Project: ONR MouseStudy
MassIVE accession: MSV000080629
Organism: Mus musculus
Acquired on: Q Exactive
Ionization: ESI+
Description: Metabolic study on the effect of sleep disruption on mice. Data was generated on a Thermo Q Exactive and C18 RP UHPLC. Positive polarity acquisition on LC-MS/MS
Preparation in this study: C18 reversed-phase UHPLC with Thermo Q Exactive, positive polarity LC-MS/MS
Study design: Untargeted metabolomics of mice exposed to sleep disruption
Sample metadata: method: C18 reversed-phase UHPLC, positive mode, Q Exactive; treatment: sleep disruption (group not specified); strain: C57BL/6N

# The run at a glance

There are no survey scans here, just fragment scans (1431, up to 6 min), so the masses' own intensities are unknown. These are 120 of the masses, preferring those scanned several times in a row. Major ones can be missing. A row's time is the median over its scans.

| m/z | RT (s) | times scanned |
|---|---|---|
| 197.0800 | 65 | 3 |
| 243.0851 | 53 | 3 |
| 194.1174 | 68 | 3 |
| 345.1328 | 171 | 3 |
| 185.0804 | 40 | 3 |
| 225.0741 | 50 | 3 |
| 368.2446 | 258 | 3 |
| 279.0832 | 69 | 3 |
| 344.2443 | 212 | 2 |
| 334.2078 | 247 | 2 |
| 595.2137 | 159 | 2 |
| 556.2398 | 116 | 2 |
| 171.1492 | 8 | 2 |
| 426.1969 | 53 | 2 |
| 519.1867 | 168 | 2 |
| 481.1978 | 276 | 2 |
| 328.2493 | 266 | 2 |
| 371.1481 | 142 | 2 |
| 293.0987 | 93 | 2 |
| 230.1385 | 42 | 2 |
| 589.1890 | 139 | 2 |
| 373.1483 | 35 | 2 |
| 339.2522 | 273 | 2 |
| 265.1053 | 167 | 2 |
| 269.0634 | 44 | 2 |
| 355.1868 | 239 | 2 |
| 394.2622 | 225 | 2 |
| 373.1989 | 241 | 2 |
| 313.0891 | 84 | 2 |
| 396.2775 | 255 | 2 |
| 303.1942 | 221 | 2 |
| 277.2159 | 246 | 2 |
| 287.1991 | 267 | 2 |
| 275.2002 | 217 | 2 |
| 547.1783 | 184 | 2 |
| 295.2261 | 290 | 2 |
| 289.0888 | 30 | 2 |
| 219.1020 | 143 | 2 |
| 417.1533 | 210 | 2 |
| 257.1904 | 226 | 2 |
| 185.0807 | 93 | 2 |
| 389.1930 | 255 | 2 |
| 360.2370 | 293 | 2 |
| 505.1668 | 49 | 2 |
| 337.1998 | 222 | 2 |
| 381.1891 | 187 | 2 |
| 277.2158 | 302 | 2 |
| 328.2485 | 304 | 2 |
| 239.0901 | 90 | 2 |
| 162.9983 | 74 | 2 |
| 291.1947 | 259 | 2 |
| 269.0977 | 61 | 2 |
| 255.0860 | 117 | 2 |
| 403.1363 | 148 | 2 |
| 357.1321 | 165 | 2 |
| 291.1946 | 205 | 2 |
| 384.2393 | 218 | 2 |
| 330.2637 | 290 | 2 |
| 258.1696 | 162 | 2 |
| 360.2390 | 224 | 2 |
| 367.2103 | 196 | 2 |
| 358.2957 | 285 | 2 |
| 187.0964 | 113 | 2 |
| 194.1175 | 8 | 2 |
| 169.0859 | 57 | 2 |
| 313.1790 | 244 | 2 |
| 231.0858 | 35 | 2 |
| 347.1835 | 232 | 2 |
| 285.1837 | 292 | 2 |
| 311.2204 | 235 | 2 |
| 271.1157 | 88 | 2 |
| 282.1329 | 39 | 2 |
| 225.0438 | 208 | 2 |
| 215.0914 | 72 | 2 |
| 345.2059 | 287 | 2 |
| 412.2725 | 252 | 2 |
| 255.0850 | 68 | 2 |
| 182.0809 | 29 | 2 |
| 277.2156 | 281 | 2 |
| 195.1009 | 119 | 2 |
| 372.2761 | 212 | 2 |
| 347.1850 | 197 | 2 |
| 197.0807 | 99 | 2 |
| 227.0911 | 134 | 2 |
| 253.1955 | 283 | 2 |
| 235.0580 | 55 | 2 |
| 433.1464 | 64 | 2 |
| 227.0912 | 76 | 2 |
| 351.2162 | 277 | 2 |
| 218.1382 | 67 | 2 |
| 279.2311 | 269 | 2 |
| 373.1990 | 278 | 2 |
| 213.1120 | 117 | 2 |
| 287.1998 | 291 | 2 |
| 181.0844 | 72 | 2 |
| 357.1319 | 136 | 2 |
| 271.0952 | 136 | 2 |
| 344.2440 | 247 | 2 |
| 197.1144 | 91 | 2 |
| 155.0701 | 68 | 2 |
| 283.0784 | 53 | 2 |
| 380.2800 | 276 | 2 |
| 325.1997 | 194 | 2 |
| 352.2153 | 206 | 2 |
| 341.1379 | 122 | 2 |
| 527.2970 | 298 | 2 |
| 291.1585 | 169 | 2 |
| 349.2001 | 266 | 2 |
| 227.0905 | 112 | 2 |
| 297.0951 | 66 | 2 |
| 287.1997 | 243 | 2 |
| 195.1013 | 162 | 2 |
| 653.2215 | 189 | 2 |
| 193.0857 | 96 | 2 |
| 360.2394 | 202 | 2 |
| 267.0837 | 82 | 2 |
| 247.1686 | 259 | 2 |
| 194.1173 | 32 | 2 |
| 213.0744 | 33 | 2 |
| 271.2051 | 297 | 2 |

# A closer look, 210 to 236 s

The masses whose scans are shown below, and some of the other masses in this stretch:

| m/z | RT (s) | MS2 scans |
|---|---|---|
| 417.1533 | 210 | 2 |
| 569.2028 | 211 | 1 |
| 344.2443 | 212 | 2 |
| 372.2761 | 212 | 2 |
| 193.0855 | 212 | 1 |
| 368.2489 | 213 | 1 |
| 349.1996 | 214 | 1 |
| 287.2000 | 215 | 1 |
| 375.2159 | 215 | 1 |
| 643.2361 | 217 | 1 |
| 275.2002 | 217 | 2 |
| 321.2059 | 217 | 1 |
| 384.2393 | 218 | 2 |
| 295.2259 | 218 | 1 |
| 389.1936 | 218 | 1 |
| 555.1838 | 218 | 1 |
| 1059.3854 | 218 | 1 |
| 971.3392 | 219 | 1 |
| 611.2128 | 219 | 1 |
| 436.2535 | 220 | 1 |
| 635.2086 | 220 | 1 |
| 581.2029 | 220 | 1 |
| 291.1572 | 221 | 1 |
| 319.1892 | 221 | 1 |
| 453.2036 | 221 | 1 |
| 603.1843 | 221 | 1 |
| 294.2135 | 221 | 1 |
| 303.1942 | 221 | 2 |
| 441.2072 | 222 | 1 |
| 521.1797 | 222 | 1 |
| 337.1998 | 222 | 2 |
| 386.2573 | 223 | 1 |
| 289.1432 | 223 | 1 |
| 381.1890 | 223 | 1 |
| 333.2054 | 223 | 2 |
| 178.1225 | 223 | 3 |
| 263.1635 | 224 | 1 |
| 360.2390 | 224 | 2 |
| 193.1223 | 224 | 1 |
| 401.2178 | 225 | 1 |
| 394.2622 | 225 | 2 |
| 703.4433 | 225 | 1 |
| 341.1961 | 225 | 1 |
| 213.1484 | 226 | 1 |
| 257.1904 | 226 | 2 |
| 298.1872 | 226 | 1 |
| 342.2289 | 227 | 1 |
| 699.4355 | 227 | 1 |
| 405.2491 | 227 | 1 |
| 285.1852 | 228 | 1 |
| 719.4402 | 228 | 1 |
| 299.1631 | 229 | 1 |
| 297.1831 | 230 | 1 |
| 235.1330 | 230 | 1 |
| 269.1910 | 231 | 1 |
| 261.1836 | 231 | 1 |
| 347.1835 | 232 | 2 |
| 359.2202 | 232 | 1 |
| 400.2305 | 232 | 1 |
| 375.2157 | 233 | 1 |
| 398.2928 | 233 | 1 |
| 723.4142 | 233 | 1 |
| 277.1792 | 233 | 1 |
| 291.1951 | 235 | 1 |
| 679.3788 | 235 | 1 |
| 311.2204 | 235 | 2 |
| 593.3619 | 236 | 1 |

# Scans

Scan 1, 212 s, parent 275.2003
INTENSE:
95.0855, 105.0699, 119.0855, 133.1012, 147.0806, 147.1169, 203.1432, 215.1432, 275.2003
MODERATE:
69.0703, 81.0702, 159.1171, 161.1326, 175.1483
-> Composition C18H27O2+; not identified further.
Annotated peaks: 69.0703 = C5H9+; 81.0702 = C6H9+; 95.0855 = C7H11+; 105.0699 = C8H9+; 119.0855 = C9H11+; 133.1012 = C10H13+; 147.0806 = C10H11O+; 147.1169 = C11H15+; 159.1171 = C12H15+; 161.1326 = C12H17+; 175.1483 = C13H19+; 203.1432 = C14H19O+ (C4H8O lost); 215.1432 = C15H19O+ (C3H8O lost); 275.2003 = C18H27O2+ (precursor)

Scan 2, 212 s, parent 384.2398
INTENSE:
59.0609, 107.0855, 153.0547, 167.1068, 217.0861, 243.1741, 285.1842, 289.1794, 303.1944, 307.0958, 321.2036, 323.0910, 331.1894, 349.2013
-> Tentative composition C20H34NO6+. This scan alone may not settle the call.
Annotated peaks: 107.0855 = C8H11+; 153.0547 = C8H9O3+; 167.1068 = C10H15O2+; 243.1741 = C17H23O+; 285.1842 = C19H25O2+; 289.1794 = C18H25O3+; 303.1944 = C19H27O3+; 331.1894 = C20H27O4+ (2 H2O + NH3 lost); 349.2013 = C20H29O5+ (H2O + NH3 lost)

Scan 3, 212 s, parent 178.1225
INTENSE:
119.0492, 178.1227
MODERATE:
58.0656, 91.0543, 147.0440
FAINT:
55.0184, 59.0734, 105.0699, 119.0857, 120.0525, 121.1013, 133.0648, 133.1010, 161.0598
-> Composition C11H16NO+; not identified further.
Chance of each structure for C11H16NO [M]+: (2-formylphenyl)methyl-trimethylazanium, C[N+](C)(C)Cc1ccccc1C=O 16%; trimethyl(phenacyl)azanium, C[N+](C)(C)CC(=O)c1ccccc1 9%; (3-formylphenyl)methyl-trimethylazanium, C[N+](C)(C)Cc1cccc(C=O)c1 6%; not listed 69%
Annotated peaks: 55.0184 = C3H3O+; 58.0656 = C3H8N+; 91.0543 = C7H7+ (C4H9NO lost); 105.0699 = C8H9+ (C3H7NO lost); 119.0492 = C8H7O+ (C3H9N lost); 121.1013 = C9H13+ (C2H3NO lost); 133.0648 = C9H9O+ (C2H7N lost); 133.1010 = C10H13+ (CH3NO lost); 178.1227 = C11H16NO+ (precursor)

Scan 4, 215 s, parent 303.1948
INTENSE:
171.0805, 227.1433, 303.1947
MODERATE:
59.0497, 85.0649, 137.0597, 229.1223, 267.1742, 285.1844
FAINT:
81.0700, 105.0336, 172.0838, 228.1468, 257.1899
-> Composition C19H27O3+; not identified further.
Annotated peaks: 59.0497 = C3H7O+; 81.0700 = C6H9+; 85.0649 = C5H9O+; 105.0336 = C7H5O+; 137.0597 = C8H9O2+; 171.0805 = C12H11O+; 227.1433 = C16H19O+ (C3H8O2 lost); 229.1223 = C15H17O2+ (C4H10O lost); 257.1899 = C18H25O+ (CH2O2 lost); 267.1742 = C19H23O+ (2 H2O lost); 285.1844 = C19H25O2+ (H2O lost); 303.1947 = C19H27O3+ (precursor)

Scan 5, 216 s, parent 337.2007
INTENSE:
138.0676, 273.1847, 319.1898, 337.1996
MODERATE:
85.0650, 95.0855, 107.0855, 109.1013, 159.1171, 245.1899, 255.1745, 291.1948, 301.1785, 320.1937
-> Composition C19H29O5+; not identified further.
Annotated peaks: 85.0650 = C5H9O+; 95.0855 = C7H11+; 107.0855 = C8H11+; 109.1013 = C8H13+; 138.0676 = C8H10O2+•; 159.1171 = C12H15+; 245.1899 = C17H25O+ (C2H4O4 lost); 255.1745 = C18H23O+; 273.1847 = C18H25O2+ (CH2O2 + H2O lost); 291.1948 = C18H27O3+ (CH2O2 lost); 301.1785 = C19H25O3+ (2 H2O lost); 319.1898 = C19H27O4+ (H2O lost); 337.1996 = C19H29O5+ (precursor)

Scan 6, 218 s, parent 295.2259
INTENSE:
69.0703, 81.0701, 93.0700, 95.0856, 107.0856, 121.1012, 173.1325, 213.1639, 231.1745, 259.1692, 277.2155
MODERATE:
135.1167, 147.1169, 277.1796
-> Composition C18H31O3+; not identified further.
Annotated peaks: 69.0703 = C5H9+; 81.0701 = C6H9+; 93.0700 = C7H9+; 95.0856 = C7H11+; 107.0856 = C8H11+; 121.1012 = C9H13+; 135.1167 = C10H15+; 147.1169 = C11H15+; 213.1639 = C16H21+; 231.1745 = C16H23O+; 277.2155 = C18H29O2+ (H2O lost)

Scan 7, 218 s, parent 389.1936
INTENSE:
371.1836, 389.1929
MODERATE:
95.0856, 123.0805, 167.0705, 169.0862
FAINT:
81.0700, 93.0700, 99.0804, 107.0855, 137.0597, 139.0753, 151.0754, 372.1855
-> Tentative composition C20H30NaO6+.
Annotated peaks: 81.0700 = C6H9+; 93.0700 = C7H9+; 95.0856 = C7H11+; 99.0804 = C6H11O+; 107.0855 = C8H11+; 123.0805 = C8H11O+; 137.0597 = C8H9O2+; 139.0753 = C8H11O2+; 151.0754 = C9H11O2+; 167.0705 = C9H11O3+; 169.0862 = C9H13O3+; 371.1836 = C20H28NaO5+ (H2O lost); 389.1929 = C20H30NaO6+ (precursor)

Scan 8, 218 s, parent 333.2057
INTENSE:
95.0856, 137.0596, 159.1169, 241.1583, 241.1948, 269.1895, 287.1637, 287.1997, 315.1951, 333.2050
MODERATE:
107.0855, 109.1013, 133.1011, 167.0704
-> Ion C20H29O4+, likely [M+H]+ of C20H28O4; structure open.
Annotated peaks: 95.0856 = C7H11+; 107.0855 = C8H11+; 109.1013 = C8H13+; 133.1011 = C10H13+; 137.0596 = C8H9O2+; 159.1169 = C12H15+; 167.0704 = C9H11O3+; 241.1583 = C17H21O+ (C3H8O3 lost); 241.1948 = C18H25+ (C2H4O4 lost); 269.1895 = C19H25O+ (CH2O2 + H2O lost); 287.1637 = C18H23O3+ (C2H6O lost); 287.1997 = C19H27O2+ (CH2O2 lost); 315.1951 = C20H27O3+ (H2O lost); 333.2050 = C20H29O4+ (precursor)

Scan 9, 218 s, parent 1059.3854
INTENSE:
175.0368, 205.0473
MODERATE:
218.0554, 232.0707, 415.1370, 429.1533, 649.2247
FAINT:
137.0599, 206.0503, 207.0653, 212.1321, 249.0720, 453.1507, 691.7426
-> Tentative composition C53H64NaO21+.
Annotated peaks: 137.0599 = C8H9O2+; 175.0368 = C8H8NaO3+; 205.0473 = C9H10NaO4+; 218.0554 = C10H11NaO4+•; 232.0707 = C11H13NaO4+•

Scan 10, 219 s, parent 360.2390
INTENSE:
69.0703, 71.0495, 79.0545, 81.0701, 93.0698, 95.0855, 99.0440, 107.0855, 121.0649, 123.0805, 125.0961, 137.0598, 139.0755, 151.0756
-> Tentative composition C18H34NO6+. This scan alone may not settle the call.
Annotated peaks: 69.0703 = C5H9+; 71.0495 = C4H7O+; 79.0545 = C6H7+; 81.0701 = C6H9+; 93.0698 = C7H9+; 95.0855 = C7H11+; 99.0440 = C5H7O2+; 107.0855 = C8H11+; 121.0649 = C8H9O+; 123.0805 = C8H11O+; 125.0961 = C8H13O+; 137.0598 = C8H9O2+; 139.0755 = C8H11O2+; 151.0756 = C9H11O2+

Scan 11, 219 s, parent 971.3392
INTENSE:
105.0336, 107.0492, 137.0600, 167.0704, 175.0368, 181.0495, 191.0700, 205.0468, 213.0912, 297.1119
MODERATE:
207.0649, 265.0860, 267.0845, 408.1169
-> Ion C47H56NO21+, likely [M+NH4]+ of C47H52O21; structure open. What was isolated is the M+1 isotope of that ion.

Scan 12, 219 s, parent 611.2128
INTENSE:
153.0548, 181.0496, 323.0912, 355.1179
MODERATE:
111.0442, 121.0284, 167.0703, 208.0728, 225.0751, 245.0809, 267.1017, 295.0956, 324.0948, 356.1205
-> Ion C32H35O12+, likely [M+H]+ of C32H34O12; structure open.
Chance of each structure for C32H34O12 [M+H]+: COc1cc(C(=O)C(CO)Oc2c(OC)cc(C3Oc4c(OC)cc(C=CC=O)cc4C3CO)cc2OC)cc(OC)c1O (in silico) 12%; not listed 88%
Annotated peaks: 111.0442 = C6H7O2+; 121.0284 = C7H5O2+; 153.0548 = C8H9O3+; 167.0703 = C9H11O3+; 181.0496 = C9H9O4+; 208.0728 = C11H12O4+•; 225.0751 = C11H13O5+; 245.0809 = C14H13O4+; 267.1017 = C17H15O3+; 295.0956 = C18H15O4+; 323.0912 = C19H15O5+; 355.1179 = C20H19O6+

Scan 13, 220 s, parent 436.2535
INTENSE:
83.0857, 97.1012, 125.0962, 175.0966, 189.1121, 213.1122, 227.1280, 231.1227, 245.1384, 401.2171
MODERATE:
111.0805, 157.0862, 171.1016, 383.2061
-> Tentative composition C20H38NO9+.
Annotated peaks: 83.0857 = C6H11+; 97.1012 = C7H13+; 111.0805 = C7H11O+; 125.0962 = C8H13O+; 157.0862 = C8H13O3+; 171.1016 = C9H15O3+; 175.0966 = C8H15O4+; 189.1121 = C9H17O4+; 213.1122 = C11H17O4+; 227.1280 = C12H19O4+; 231.1227 = C11H19O5+; 245.1384 = C12H21O5+; 383.2061 = C20H31O7+ (2 H2O + NH3 lost); 401.2171 = C20H33O8+ (H2O + NH3 lost)

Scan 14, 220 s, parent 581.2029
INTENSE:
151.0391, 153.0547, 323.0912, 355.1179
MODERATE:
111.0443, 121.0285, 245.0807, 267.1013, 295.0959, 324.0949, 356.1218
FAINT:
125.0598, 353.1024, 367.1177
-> Tentative composition C31H33O11+.
Annotated peaks: 111.0443 = C6H7O2+; 121.0285 = C7H5O2+; 125.0598 = C7H9O2+; 151.0391 = C8H7O3+; 153.0547 = C8H9O3+; 245.0807 = C14H13O4+; 267.1013 = C17H15O3+; 295.0959 = C18H15O4+; 323.0912 = C19H15O5+; 353.1024 = C20H17O6+; 355.1179 = C20H19O6+; 367.1177 = C21H19O6+

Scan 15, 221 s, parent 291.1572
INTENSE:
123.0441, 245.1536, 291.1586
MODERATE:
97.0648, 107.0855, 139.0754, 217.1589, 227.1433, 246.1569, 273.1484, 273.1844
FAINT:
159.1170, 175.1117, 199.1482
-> Ion C17H23O4+, likely [M+H]+ of C17H22O4; structure open.
Chance of each structure for C17H22O4 [M+H]+: CC1(C(=O)O)CCCC2(C)C3CCC(=O)C=C3C(=O)CC12 11%; not listed 89%
Annotated peaks: 97.0648 = C6H9O+; 107.0855 = C8H11+; 123.0441 = C7H7O2+; 139.0754 = C8H11O2+; 159.1170 = C12H15+; 175.1117 = C12H15O+; 199.1482 = C15H19+ (C2H4O4 lost); 217.1589 = C15H21O+ (C2H2O3 lost); 227.1433 = C16H19O+ (CH2O2 + H2O lost); 245.1536 = C16H21O2+ (CH2O2 lost); 273.1484 = C17H21O3+ (H2O lost); 291.1586 = C17H23O4+ (precursor)

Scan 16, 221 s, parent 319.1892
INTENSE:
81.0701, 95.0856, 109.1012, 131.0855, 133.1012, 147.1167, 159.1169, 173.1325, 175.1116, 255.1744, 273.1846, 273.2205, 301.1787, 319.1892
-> Composition C19H27O4+; not identified further.
Annotated peaks: 81.0701 = C6H9+; 95.0856 = C7H11+; 109.1012 = C8H13+; 131.0855 = C10H11+; 133.1012 = C10H13+; 147.1167 = C11H15+; 159.1169 = C12H15+; 173.1325 = C13H17+; 175.1116 = C12H15O+; 255.1744 = C18H23O+ (CH2O2 + H2O lost); 273.1846 = C18H25O2+ (CH2O2 lost); 301.1787 = C19H25O3+ (H2O lost); 319.1892 = C19H27O4+ (precursor)

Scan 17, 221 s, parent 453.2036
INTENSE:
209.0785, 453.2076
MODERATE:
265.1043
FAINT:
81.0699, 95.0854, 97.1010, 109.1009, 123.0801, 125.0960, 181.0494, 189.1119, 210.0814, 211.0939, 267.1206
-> Small ions: 109.1009 C8H13+, 97.1010 C7H13+, 95.0854 C7H11+, 81.0699 C6H9+.

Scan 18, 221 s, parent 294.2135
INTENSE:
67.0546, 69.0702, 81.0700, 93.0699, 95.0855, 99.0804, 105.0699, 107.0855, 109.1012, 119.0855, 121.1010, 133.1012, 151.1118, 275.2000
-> Tentative composition C18H29O3+. What was isolated is the M+1 isotope of that ion.

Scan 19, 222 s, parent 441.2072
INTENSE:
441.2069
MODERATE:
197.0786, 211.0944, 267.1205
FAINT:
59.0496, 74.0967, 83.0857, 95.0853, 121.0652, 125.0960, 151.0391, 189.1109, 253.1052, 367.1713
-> Tentative composition C20H34NaO9+.
Annotated peaks: 59.0496 = C3H7O+; 83.0857 = C6H11+; 95.0853 = C7H11+; 121.0652 = C8H9O+; 125.0960 = C8H13O+; 151.0391 = C8H7O3+; 197.0786 = C8H14NaO4+; 211.0944 = C9H16NaO4+; 253.1052 = C11H18NaO5+; 267.1205 = C12H20NaO5+; 367.1713 = C17H28NaO7+ (C3H6O2 lost); 441.2069 = C20H34NaO9+ (precursor)

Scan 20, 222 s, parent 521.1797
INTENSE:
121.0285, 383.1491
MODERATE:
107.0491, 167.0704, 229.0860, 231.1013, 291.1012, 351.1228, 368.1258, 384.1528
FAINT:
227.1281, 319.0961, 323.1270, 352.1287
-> Ion C29H29O9+, likely [M+H]+ of C29H28O9; structure open.
Annotated peaks: 107.0491 = C7H7O+; 121.0285 = C7H5O2+; 167.0704 = C9H11O3+; 227.1281 = C12H19O4+; 229.0860 = C14H13O3+; 231.1013 = C14H15O3+; 291.1012 = C19H15O3+; 319.0961 = C20H15O4+; 323.1270 = C20H19O4+; 351.1228 = C21H19O5+; 368.1258 = C21H20O6+•; 383.1491 = C22H23O6+

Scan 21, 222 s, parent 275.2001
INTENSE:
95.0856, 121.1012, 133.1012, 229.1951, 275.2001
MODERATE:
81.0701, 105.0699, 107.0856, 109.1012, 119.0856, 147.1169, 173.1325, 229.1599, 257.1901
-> Composition C18H27O2+; not identified further.
Annotated peaks: 81.0701 = C6H9+; 95.0856 = C7H11+; 105.0699 = C8H9+; 107.0856 = C8H11+; 109.1012 = C8H13+; 119.0856 = C9H11+; 121.1012 = C9H13+; 133.1012 = C10H13+; 147.1169 = C11H15+; 173.1325 = C13H17+; 229.1599 = C16H21O+ (C2H6O lost); 229.1951 = C17H25+ (CH2O2 lost); 257.1901 = C18H25O+ (H2O lost); 275.2001 = C18H27O2+ (precursor)

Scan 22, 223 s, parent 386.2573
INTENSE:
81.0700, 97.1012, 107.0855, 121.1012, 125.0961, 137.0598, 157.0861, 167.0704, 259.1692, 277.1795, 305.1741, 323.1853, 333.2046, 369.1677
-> Small ions: 157.0861 C8H13O3+, 121.1012 C9H13+, 107.0855 C8H11+, 97.1012 C7H13+, 81.0700 C6H9+.

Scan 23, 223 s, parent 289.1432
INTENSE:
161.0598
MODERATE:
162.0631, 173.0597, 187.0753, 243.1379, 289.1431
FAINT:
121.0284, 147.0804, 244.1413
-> [M+H]+ of C17H20O4; best candidate, uncertain: CC1(C(=O)O)CCCC2(C)c3ccc(O)cc3C(=O)CC12.
Chance of each structure for C17H20O4 [M+H]+: CC1(C(=O)O)CCCC2(C)c3ccc(O)cc3C(=O)CC12 66%; CC1(C(=O)O)CCCC2(C)c3cc(O)ccc3C(=O)CC12 (in silico) 3%; not listed 31%
Annotated peaks: 161.0598 = C10H9O2+; 173.0597 = C11H9O2+; 187.0753 = C12H11O2+; 243.1379 = C16H19O2+ (CH2O2 lost); 289.1431 = C17H21O4+ (precursor)

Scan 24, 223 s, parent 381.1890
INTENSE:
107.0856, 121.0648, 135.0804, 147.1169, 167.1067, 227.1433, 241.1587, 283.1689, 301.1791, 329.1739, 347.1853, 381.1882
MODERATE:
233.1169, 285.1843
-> Candidate ion formulas, none certain: C20H29O7+ 0.81. Top candidate: [M+H]+ of C20H28O7. Assuming C20H29O7+: peaks explained: 301.1791 C19H25O3+, 285.1843 C19H25O2+, 283.1689 C19H23O2+, 241.1587 C17H21O+, 233.1169 C14H17O3+, 227.1433 C16H19O+, 167.1067 C10H15O2+, 147.1169 C11H15+, 135.0804 C9H11O+, 121.0648 C8H9O+, 107.0856 C8H11+.

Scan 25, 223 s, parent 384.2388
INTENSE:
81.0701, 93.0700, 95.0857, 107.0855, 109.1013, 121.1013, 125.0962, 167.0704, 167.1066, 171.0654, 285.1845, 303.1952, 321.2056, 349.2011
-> Tentative composition C20H34NO6+.
Annotated peaks: 81.0701 = C6H9+; 93.0700 = C7H9+; 95.0857 = C7H11+; 107.0855 = C8H11+; 109.1013 = C8H13+; 121.1013 = C9H13+; 125.0962 = C8H13O+; 167.0704 = C9H11O3+; 167.1066 = C10H15O2+; 171.0654 = C8H11O4+; 285.1845 = C19H25O2+; 303.1952 = C19H27O3+; 321.2056 = C19H29O4+ (CH5NO2 lost); 349.2011 = C20H29O5+ (H2O + NH3 lost)

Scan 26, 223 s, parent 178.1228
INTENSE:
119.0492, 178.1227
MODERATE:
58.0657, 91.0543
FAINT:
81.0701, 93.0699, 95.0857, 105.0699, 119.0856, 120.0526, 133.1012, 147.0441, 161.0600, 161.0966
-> Composition C11H16NO+; not identified further.
Chance of each structure for C11H16NO [M]+: (2-formylphenyl)methyl-trimethylazanium, C[N+](C)(C)Cc1ccccc1C=O 16%; trimethyl(phenacyl)azanium, C[N+](C)(C)CC(=O)c1ccccc1 9%; (3-formylphenyl)methyl-trimethylazanium, C[N+](C)(C)Cc1cccc(C=O)c1 6%; not listed 69%
Annotated peaks: 58.0657 = C3H8N+; 91.0543 = C7H7+ (C4H9NO lost); 93.0699 = C7H9+ (C4H7NO lost); 95.0857 = C7H11+ (C4H5NO lost); 105.0699 = C8H9+ (C3H7NO lost); 119.0492 = C8H7O+ (C3H9N lost); 119.0856 = C9H11+ (C2H5NO lost); 133.1012 = C10H13+ (CH3NO lost); 178.1227 = C11H16NO+ (precursor)

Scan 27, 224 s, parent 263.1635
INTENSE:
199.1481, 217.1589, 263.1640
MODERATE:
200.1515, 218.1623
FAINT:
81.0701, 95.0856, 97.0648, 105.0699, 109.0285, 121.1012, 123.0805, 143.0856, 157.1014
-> Ion C16H23O3+, likely [M+H]+ of C16H22O3; structure open.
Annotated peaks: 81.0701 = C6H9+; 95.0856 = C7H11+; 97.0648 = C6H9O+; 105.0699 = C8H9+; 109.0285 = C6H5O2+; 121.1012 = C9H13+; 123.0805 = C8H11O+; 143.0856 = C11H11+; 157.1014 = C12H13+; 199.1481 = C15H19+ (CH2O2 + H2O lost); 217.1589 = C15H21O+ (CH2O2 lost); 263.1640 = C16H23O3+ (precursor)

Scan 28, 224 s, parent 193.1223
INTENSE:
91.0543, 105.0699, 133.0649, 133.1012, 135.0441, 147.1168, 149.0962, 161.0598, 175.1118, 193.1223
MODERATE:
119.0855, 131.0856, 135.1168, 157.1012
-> Composition C12H17O2+; not identified further.
Annotated peaks: 91.0543 = C7H7+; 105.0699 = C8H9+ (C4H8O2 lost); 119.0855 = C9H11+ (C3H6O2 lost); 131.0856 = C10H11+ (C2H6O2 lost); 133.0649 = C9H9O+ (C3H8O lost); 133.1012 = C10H13+ (C2H4O2 lost); 135.0441 = C8H7O2+ (C4H10 lost); 135.1168 = C10H15+ (C2H2O2 lost); 147.1168 = C11H15+ (CH2O2 lost); 149.0962 = C10H13O+ (C2H4O lost); 157.1012 = C12H13+ (2 H2O lost); 175.1118 = C12H15O+ (H2O lost); 193.1223 = C12H17O2+ (precursor)

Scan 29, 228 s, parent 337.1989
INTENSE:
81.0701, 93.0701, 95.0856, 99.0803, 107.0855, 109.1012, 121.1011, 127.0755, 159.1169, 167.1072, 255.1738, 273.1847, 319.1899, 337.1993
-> Ion C19H29O5+, likely [M+H]+ of C19H28O5; structure open. This scan alone may not settle the call.
Annotated peaks: 81.0701 = C6H9+; 93.0701 = C7H9+; 95.0856 = C7H11+; 99.0803 = C6H11O+; 107.0855 = C8H11+; 109.1012 = C8H13+; 121.1011 = C9H13+; 127.0755 = C7H11O2+; 159.1169 = C12H15+; 167.1072 = C10H15O2+; 255.1738 = C18H23O+; 273.1847 = C18H25O2+ (CH2O2 + H2O lost); 319.1899 = C19H27O4+ (H2O lost); 337.1993 = C19H29O5+ (precursor)

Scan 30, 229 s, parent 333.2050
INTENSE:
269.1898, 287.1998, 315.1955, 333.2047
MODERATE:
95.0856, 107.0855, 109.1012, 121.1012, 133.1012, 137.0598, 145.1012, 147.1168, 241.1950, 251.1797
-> Composition C20H29O4+; not identified further. Likely class: Prenol lipids.
Annotated peaks: 95.0856 = C7H11+; 107.0855 = C8H11+; 109.1012 = C8H13+; 121.1012 = C9H13+; 133.1012 = C10H13+; 137.0598 = C8H9O2+; 145.1012 = C11H13+; 147.1168 = C11H15+; 241.1950 = C18H25+ (C2H4O4 lost); 251.1797 = C19H23+; 269.1898 = C19H25O+ (CH2O2 + H2O lost); 287.1998 = C19H27O2+ (CH2O2 lost); 315.1955 = C20H27O3+ (H2O lost); 333.2047 = C20H29O4+ (precursor)

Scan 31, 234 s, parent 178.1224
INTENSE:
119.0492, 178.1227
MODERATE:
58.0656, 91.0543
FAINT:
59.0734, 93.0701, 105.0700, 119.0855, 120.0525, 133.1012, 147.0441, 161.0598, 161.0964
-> Composition C11H16NO+; not identified further.
Chance of each structure for C11H16NO [M]+: (2-formylphenyl)methyl-trimethylazanium, C[N+](C)(C)Cc1ccccc1C=O 16%; trimethyl(phenacyl)azanium, C[N+](C)(C)CC(=O)c1ccccc1 9%; (3-formylphenyl)methyl-trimethylazanium, C[N+](C)(C)Cc1cccc(C=O)c1 6%; not listed 69%
Annotated peaks: 58.0656 = C3H8N+; 91.0543 = C7H7+ (C4H9NO lost); 119.0492 = C8H7O+ (C3H9N lost); 133.1012 = C10H13+ (CH3NO lost); 178.1227 = C11H16NO+ (precursor)

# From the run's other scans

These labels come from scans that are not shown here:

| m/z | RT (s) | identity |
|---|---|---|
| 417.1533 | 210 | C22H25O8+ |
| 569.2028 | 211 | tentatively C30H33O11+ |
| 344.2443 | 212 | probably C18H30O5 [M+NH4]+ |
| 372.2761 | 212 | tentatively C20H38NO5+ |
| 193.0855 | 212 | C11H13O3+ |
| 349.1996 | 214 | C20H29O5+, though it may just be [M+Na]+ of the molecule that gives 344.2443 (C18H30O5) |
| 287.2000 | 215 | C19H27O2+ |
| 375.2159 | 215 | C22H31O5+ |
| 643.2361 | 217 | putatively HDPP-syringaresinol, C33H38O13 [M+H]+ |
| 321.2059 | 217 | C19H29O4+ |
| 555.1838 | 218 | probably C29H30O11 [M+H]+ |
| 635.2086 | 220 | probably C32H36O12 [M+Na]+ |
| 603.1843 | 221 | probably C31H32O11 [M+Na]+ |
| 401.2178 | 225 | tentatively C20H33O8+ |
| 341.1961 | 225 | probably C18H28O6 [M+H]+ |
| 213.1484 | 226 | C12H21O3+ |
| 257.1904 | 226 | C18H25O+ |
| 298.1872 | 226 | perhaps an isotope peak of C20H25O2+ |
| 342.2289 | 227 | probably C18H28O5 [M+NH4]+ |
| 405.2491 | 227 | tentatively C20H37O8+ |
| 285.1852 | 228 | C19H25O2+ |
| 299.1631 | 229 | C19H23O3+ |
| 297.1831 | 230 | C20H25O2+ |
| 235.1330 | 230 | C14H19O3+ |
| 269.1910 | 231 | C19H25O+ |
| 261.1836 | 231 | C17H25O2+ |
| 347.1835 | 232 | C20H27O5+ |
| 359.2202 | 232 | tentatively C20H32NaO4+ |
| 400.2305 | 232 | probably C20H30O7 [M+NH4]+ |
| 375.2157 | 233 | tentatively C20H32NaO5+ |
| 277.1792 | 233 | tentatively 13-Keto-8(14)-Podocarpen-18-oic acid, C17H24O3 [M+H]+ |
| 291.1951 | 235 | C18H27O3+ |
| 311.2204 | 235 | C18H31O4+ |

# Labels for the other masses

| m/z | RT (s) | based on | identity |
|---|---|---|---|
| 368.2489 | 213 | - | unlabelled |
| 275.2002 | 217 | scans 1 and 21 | C18H27O2+ |
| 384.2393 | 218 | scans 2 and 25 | tentatively C20H34NO6+ |
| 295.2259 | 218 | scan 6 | C18H31O3+ |
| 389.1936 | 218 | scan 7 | tentatively C20H30NaO6+ |
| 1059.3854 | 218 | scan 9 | tentatively C53H64NaO21+ |
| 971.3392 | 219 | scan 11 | perhaps an isotope peak of C47H56NO21+ |
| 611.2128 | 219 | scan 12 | probably C32H34O12 [M+H]+ |
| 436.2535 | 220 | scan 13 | tentatively C20H38NO9+ |
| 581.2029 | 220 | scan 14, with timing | probably [M+H]+ of the molecule that gives 603.1843 (C31H32O11) |
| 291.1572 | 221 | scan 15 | probably C17H22O4 [M+H]+ |
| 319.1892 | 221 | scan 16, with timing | probably [M+H-H2O]+ of the molecule that gives 337.1998 (C19H28O5) |
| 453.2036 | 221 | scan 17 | unlabelled |
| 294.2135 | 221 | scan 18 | perhaps an isotope peak of C18H29O3+ |
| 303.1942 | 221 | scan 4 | C19H27O3+ |
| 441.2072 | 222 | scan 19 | tentatively C20H34NaO9+ |
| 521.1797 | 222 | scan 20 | probably C29H28O9 [M+H]+ |
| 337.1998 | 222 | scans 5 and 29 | probably C19H28O5 [M+H]+ |
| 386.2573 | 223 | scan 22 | unlabelled |
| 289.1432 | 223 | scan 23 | tentatively CC1(C(=O)O)CCCC2(C)c3ccc(O)cc3C(=O)CC12, C17H20O4 [M+H]+ |
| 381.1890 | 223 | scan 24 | unlabelled |
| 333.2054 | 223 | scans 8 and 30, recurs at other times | probably C20H28O4 [M+H]+ (perhaps background, or a peak's tail) |
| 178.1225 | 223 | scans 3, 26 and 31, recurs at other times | C11H16NO+ (perhaps background, or a peak's tail) |
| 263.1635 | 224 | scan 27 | probably C16H22O3 [M+H]+ |
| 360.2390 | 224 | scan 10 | tentatively C18H34NO6+ |
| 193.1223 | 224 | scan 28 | C12H17O2+ |
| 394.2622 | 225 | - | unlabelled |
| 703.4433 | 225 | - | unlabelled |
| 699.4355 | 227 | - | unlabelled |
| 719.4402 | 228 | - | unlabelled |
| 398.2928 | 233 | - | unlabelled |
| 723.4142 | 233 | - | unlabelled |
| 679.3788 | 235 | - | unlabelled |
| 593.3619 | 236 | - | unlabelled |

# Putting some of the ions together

- At 221 s, 2 masses probably come from one molecule, C31H32O11: 603.1843 [M+Na]+ and 581.2029 [M+H]+.
- At 222 s, 2 masses probably come from one molecule, C19H28O5: 337.1998 [M+H]+ and 319.1892 [M+H-H2O]+.